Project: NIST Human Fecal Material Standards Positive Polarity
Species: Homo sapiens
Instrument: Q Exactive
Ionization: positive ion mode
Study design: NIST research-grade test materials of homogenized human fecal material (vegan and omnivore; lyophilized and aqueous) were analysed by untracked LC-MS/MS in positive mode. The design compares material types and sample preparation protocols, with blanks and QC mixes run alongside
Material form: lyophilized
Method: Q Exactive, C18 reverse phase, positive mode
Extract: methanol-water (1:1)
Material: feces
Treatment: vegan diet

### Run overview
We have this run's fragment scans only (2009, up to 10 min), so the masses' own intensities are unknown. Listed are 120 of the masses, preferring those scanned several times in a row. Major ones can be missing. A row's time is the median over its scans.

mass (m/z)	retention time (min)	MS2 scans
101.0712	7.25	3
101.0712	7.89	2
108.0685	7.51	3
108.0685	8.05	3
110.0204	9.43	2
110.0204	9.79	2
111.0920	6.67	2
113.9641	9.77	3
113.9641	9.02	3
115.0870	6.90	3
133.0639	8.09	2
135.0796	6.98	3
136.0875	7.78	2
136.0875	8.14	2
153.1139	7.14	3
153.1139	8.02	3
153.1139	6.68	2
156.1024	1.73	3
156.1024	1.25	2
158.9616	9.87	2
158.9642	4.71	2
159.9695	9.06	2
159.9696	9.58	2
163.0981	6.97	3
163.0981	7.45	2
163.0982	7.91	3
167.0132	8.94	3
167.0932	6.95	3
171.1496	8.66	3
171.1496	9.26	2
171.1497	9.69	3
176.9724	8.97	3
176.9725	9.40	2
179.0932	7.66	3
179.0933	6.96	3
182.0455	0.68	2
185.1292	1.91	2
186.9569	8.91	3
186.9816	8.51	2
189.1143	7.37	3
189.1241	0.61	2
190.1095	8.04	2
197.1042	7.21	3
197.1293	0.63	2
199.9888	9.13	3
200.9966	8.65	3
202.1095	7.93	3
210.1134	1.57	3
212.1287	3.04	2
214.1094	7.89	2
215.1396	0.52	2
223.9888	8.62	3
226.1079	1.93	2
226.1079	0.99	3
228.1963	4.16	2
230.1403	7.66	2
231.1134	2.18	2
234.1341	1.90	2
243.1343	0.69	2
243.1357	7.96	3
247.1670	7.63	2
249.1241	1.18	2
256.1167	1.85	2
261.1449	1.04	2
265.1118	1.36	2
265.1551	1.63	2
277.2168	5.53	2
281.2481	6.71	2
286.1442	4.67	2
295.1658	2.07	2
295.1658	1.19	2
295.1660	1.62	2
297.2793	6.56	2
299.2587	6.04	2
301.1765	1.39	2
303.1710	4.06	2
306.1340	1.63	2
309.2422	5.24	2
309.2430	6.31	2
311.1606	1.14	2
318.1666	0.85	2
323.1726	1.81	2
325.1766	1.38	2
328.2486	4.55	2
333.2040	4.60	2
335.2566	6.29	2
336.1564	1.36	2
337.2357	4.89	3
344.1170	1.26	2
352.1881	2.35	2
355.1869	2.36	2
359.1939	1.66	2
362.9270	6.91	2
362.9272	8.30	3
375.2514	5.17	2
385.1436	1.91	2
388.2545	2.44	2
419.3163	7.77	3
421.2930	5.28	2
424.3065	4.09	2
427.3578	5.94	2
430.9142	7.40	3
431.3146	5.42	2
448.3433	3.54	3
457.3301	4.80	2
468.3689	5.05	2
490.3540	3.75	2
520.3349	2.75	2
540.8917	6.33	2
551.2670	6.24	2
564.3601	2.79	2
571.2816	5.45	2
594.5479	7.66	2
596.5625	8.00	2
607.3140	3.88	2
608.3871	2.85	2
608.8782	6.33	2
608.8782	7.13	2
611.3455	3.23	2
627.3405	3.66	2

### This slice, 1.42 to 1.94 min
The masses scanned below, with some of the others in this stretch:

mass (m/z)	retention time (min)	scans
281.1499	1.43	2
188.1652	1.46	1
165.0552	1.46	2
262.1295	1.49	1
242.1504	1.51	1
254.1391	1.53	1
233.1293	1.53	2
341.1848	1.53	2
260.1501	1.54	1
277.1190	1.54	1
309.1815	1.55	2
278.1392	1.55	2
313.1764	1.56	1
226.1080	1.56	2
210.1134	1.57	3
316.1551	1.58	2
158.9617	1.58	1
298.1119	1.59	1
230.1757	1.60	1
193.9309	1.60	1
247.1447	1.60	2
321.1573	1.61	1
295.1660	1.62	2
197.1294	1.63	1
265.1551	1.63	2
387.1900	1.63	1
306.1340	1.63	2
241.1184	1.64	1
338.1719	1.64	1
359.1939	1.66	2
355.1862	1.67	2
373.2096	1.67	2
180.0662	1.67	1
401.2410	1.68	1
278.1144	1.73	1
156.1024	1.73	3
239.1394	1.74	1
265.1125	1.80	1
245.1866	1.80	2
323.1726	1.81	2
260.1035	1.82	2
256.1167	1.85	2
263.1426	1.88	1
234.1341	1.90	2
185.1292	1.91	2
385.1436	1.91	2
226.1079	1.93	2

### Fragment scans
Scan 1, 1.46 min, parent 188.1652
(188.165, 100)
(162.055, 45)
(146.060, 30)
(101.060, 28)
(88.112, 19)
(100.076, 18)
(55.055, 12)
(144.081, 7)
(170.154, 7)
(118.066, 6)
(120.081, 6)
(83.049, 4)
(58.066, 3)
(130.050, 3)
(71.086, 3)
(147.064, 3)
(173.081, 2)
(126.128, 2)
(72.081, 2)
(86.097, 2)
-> Precursor loses H2O to 170.154. Fragment formulas: 101.060 C5H9O2+, 100.076 C5H10NO+, 88.112 C5H14N+. Ion C10H22NO2+, likely [M+H]+ of C10H21NO2; structure open.

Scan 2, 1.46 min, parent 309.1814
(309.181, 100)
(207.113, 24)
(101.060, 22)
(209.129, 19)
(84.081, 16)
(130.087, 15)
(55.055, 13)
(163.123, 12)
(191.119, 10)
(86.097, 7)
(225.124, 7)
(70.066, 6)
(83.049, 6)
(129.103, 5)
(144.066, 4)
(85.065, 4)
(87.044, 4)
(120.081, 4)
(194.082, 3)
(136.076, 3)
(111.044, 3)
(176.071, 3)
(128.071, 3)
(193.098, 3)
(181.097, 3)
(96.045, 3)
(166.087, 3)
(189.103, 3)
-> The ion is C16H25N2O4+. Estimated probability 0.96.

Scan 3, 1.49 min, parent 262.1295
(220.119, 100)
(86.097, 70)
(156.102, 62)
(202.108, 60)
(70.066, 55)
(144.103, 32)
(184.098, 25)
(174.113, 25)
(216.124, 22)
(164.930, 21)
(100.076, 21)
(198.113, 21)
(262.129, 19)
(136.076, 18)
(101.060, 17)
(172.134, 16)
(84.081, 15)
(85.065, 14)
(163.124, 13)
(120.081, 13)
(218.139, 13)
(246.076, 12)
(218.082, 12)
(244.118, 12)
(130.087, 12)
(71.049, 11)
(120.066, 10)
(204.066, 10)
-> Ion C11H20NO6+, likely [M+H]+ of C11H19NO6; structure open. Estimated probability 0.95.
Ranked candidates for C11H19NO6 [M+H]+:
CC(=O)OC(C)C(NC(C(=O)O)C(C)C)C(=O)O: 0.19
not listed: 0.81

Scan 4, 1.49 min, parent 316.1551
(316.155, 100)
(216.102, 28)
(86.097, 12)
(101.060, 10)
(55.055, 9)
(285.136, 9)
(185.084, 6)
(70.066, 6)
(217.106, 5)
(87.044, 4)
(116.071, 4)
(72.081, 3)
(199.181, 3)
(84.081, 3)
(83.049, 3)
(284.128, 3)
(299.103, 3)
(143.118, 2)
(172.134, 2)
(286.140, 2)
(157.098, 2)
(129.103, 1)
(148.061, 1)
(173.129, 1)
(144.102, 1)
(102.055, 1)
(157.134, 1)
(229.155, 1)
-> Precursor loses CH4O to 284.128. The ion is C18H22NO4+. A better scan would help confirm this. Estimated probability 0.93.

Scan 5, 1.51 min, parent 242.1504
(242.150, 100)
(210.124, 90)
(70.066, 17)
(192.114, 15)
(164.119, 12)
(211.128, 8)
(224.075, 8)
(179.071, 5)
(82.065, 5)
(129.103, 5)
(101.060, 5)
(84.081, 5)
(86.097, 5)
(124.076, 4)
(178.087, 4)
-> Assigned ions: 210.124 C10H16N3O2+, 192.114 C10H14N3O+, 164.119 C9H14N3+, 70.066 C4H8N+. The ion is C11H20N3O3+. Estimated probability 0.94.

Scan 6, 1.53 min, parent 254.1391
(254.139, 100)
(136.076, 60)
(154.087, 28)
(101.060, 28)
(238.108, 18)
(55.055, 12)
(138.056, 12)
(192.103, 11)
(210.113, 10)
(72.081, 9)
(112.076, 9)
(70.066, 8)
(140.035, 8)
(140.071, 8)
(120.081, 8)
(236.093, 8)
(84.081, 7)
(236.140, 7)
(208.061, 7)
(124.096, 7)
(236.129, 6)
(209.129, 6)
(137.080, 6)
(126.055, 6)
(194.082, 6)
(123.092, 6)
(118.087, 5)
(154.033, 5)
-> The ion is C13H20NO4+. Estimated probability 0.93.

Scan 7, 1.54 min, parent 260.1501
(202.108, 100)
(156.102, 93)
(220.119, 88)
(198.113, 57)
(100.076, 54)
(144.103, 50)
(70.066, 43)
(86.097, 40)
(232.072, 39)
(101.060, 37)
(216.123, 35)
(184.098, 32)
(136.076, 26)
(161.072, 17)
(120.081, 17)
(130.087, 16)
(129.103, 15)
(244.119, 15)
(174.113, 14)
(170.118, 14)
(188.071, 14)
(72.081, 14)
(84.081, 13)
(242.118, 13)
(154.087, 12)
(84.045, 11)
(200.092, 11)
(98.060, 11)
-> Peaks explained: 202.108 C9H16NO4+, 156.102 C8H14NO2+. Ion C12H22NO5+, likely [M+H]+ of C12H21NO5; structure open. Estimated probability 0.74.

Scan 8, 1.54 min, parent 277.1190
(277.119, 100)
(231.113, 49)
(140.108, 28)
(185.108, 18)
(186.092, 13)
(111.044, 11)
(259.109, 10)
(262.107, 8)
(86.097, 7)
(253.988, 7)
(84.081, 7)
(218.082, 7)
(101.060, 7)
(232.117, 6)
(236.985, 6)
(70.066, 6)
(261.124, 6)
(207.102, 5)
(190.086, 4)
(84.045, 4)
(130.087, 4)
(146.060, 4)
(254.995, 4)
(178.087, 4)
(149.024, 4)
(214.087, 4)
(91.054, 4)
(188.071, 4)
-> Ion C14H17N2O4+, likely [M+H]+ of C14H16N2O4; structure open. Estimated probability 0.75.

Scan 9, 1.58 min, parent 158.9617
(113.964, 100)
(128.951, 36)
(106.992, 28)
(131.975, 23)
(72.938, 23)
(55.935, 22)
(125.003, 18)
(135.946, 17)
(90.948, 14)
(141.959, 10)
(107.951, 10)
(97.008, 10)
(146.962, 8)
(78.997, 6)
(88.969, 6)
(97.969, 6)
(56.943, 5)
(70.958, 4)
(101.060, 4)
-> Likely salt cluster ion. Estimated probability 0.80.

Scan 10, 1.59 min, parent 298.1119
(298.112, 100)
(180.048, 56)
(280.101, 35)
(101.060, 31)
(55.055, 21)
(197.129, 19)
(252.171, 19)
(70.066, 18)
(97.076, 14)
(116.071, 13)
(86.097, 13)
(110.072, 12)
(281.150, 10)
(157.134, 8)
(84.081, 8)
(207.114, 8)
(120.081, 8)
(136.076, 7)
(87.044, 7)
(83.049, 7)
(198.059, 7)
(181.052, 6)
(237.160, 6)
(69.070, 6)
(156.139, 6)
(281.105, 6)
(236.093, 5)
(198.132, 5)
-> Precursor loses H2O to 280.101. Best ion formula, uncertain: C14H20NO4S+. A better scan would help confirm this. Estimated probability 0.67.

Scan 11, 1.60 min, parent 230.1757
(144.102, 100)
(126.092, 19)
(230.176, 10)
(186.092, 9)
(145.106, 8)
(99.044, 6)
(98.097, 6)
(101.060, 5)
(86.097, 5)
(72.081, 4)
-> Fragment formulas: 144.102 C7H14NO2+, 126.092 C7H12NO+, 101.060 C5H9O2+, 99.044 C5H7O2+, 98.097 C6H12N+, 86.097 C5H12N+. Ion C12H24NO3+, likely [M+H]+ of C12H23NO3; structure open. Estimated probability 0.74.

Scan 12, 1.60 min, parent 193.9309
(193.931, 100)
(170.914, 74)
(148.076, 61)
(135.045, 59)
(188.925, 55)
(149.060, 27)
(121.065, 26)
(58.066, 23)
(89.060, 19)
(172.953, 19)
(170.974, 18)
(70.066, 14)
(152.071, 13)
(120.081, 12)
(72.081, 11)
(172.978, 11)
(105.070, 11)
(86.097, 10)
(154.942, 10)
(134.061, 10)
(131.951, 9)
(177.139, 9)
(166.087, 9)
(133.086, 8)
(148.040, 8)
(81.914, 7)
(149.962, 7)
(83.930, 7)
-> Likely inorganic or metal-containing ion. A better scan would help confirm this. Estimated probability 0.78.

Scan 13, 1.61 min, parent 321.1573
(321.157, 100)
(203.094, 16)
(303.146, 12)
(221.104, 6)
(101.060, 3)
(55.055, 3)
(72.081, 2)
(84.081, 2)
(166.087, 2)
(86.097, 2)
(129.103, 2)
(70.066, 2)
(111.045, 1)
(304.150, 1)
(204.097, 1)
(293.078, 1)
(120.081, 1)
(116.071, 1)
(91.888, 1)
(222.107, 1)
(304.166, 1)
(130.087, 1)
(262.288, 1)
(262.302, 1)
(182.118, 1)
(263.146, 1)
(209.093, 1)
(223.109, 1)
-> Precursor loses H2O to 303.146. Small ions: 101.060 C5H9O2+, 86.097 C5H12N+, 84.081 C5H10N+, 72.081 C4H10N+, 55.055 C4H7+. Formula candidates: C15H21N4O4+ 0.43. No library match.

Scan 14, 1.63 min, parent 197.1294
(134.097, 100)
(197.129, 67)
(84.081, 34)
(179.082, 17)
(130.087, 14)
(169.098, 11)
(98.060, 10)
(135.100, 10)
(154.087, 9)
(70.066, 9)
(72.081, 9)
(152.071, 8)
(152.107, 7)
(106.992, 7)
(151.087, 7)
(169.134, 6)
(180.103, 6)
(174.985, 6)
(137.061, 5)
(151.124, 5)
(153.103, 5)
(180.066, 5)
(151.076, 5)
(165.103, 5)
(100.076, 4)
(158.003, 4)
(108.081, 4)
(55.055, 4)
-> Precursor loses C2H4 to 169.098. Best ion formula, uncertain: C10H17N2O2+. Estimated probability 0.90.
Ranked candidates:
alpha-Amino-1H-pyrrole-1-hexanoic acid, NC(CCCCn1cccc1)C(=O)O as [M+H]+: 0.43
Amyclenomycin, NC1C=CC(CCC(N)C(=O)O)C=C1 as [M+H]+: 0.05
N-Methylphenylalanine, CNC(Cc1ccccc1)C(=O)O as [M+NH4]+: 0.03
not listed: 0.49

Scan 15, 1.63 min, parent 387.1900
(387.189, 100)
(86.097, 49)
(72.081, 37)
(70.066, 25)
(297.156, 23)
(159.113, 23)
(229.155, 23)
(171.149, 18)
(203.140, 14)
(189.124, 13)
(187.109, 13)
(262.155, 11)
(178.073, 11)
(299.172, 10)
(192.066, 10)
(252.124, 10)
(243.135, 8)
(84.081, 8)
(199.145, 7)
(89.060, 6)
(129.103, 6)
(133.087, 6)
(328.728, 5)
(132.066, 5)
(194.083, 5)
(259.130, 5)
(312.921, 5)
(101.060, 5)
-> Small ions: 159.113 C7H15N2O2+, 86.097 C5H12N+, 84.081 C5H10N+, 72.081 C4H10N+, 70.066 C4H8N+. Often a marker: 86.097 (leucine or isoleucine immonium), 84.081 (lysine or pipecolate immonium), 70.066 (proline immonium); isomers are possible. Formula candidates: C19H28N2NaO5+ 0.12. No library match.

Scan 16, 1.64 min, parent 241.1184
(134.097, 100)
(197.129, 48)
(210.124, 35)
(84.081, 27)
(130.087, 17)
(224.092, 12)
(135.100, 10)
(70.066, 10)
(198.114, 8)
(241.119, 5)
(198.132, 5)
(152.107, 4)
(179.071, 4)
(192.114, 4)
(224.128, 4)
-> Precursor loses NH3 to 224.092, CO2 to 197.129. Best ion formula, uncertain: C11H17N2O4+. Estimated probability 0.82.

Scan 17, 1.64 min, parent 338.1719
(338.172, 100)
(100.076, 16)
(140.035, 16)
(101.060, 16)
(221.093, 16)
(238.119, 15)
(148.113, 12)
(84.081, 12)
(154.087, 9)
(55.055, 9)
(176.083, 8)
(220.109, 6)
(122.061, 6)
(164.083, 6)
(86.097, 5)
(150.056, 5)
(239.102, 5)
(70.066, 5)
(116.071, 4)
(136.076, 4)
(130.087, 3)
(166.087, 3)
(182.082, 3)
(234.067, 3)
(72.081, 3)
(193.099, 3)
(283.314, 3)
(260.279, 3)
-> Assigned product ions: 238.119 C11H16N3O3+, 221.093 C11H13N2O3+, 148.113 C10H14N+, 140.035 C6H6NO3+, 101.060 C5H9O2+, 100.076 C5H10NO+. Best ion formula, uncertain: C16H24N3O5+. Estimated probability 0.53.

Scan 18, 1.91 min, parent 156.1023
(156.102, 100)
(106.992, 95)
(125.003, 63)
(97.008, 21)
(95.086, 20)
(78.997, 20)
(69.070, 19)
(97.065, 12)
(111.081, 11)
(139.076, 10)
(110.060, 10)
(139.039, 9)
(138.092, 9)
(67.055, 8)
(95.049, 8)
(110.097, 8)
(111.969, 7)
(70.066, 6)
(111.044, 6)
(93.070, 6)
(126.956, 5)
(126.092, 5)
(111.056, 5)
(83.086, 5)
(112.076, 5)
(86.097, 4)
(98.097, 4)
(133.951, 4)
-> Precursor loses NH3 to 139.076, CH3NO to 111.081, C2H6O to 110.060. Ion C8H14NO2+, likely [M+H]+ of C8H13NO2; structure open. Some main peaks are unassigned, so the spectrum may be mixed.

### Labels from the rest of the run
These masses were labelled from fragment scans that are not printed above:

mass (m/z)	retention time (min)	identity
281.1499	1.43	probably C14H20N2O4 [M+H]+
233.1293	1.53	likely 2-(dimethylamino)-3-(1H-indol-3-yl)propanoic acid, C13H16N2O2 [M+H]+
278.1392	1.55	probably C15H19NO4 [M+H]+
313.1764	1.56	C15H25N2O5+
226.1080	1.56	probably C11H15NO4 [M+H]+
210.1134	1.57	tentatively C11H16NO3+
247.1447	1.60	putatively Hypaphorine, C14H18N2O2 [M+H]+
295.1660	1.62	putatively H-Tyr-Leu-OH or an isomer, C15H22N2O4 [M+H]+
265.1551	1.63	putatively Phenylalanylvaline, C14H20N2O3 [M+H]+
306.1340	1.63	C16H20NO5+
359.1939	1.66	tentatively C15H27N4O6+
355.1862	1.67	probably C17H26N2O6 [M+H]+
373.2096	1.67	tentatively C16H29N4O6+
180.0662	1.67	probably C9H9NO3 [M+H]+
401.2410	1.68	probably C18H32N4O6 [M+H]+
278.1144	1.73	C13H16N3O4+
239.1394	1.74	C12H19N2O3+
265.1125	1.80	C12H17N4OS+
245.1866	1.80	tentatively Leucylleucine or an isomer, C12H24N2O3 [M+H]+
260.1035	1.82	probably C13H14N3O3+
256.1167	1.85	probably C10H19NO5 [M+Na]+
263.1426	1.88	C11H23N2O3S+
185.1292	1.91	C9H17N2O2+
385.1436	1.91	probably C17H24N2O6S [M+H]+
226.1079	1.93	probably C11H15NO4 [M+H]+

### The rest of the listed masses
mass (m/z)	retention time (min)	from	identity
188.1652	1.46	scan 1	probably C10H21NO2 [M+H]+
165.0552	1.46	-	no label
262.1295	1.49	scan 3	probably C11H19NO6 [M+H]+
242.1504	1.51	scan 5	C11H20N3O3+
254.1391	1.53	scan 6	C13H20NO4+
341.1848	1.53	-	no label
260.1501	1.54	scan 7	probably C12H21NO5 [M+H]+
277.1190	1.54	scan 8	probably C14H16N2O4 [M+H]+
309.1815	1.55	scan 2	C16H25N2O4+
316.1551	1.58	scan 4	probably C18H22NO4+
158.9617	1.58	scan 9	probably a salt cluster ion
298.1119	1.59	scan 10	tentatively C14H20NO4S+
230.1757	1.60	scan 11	probably C12H23NO3 [M+H]+
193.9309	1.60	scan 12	probably an inorganic or metal-containing ion
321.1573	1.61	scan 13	no label
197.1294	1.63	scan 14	tentatively C10H17N2O2+
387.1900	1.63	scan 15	no label
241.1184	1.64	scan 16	tentatively C11H17N2O4+
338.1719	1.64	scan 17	tentatively C16H24N3O5+
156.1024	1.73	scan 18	probably C8H13NO2 [M+H]+ (the spectrum may be mixed)
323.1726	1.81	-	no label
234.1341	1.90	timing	probably [M+H]+ of the molecule that gives 256.1167 (C10H19NO5)

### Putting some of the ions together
- At 1.85 min, 2 masses probably come from one molecule, C10H19NO5: 256.1167 [M+Na]+ and 234.1341 [M+H]+.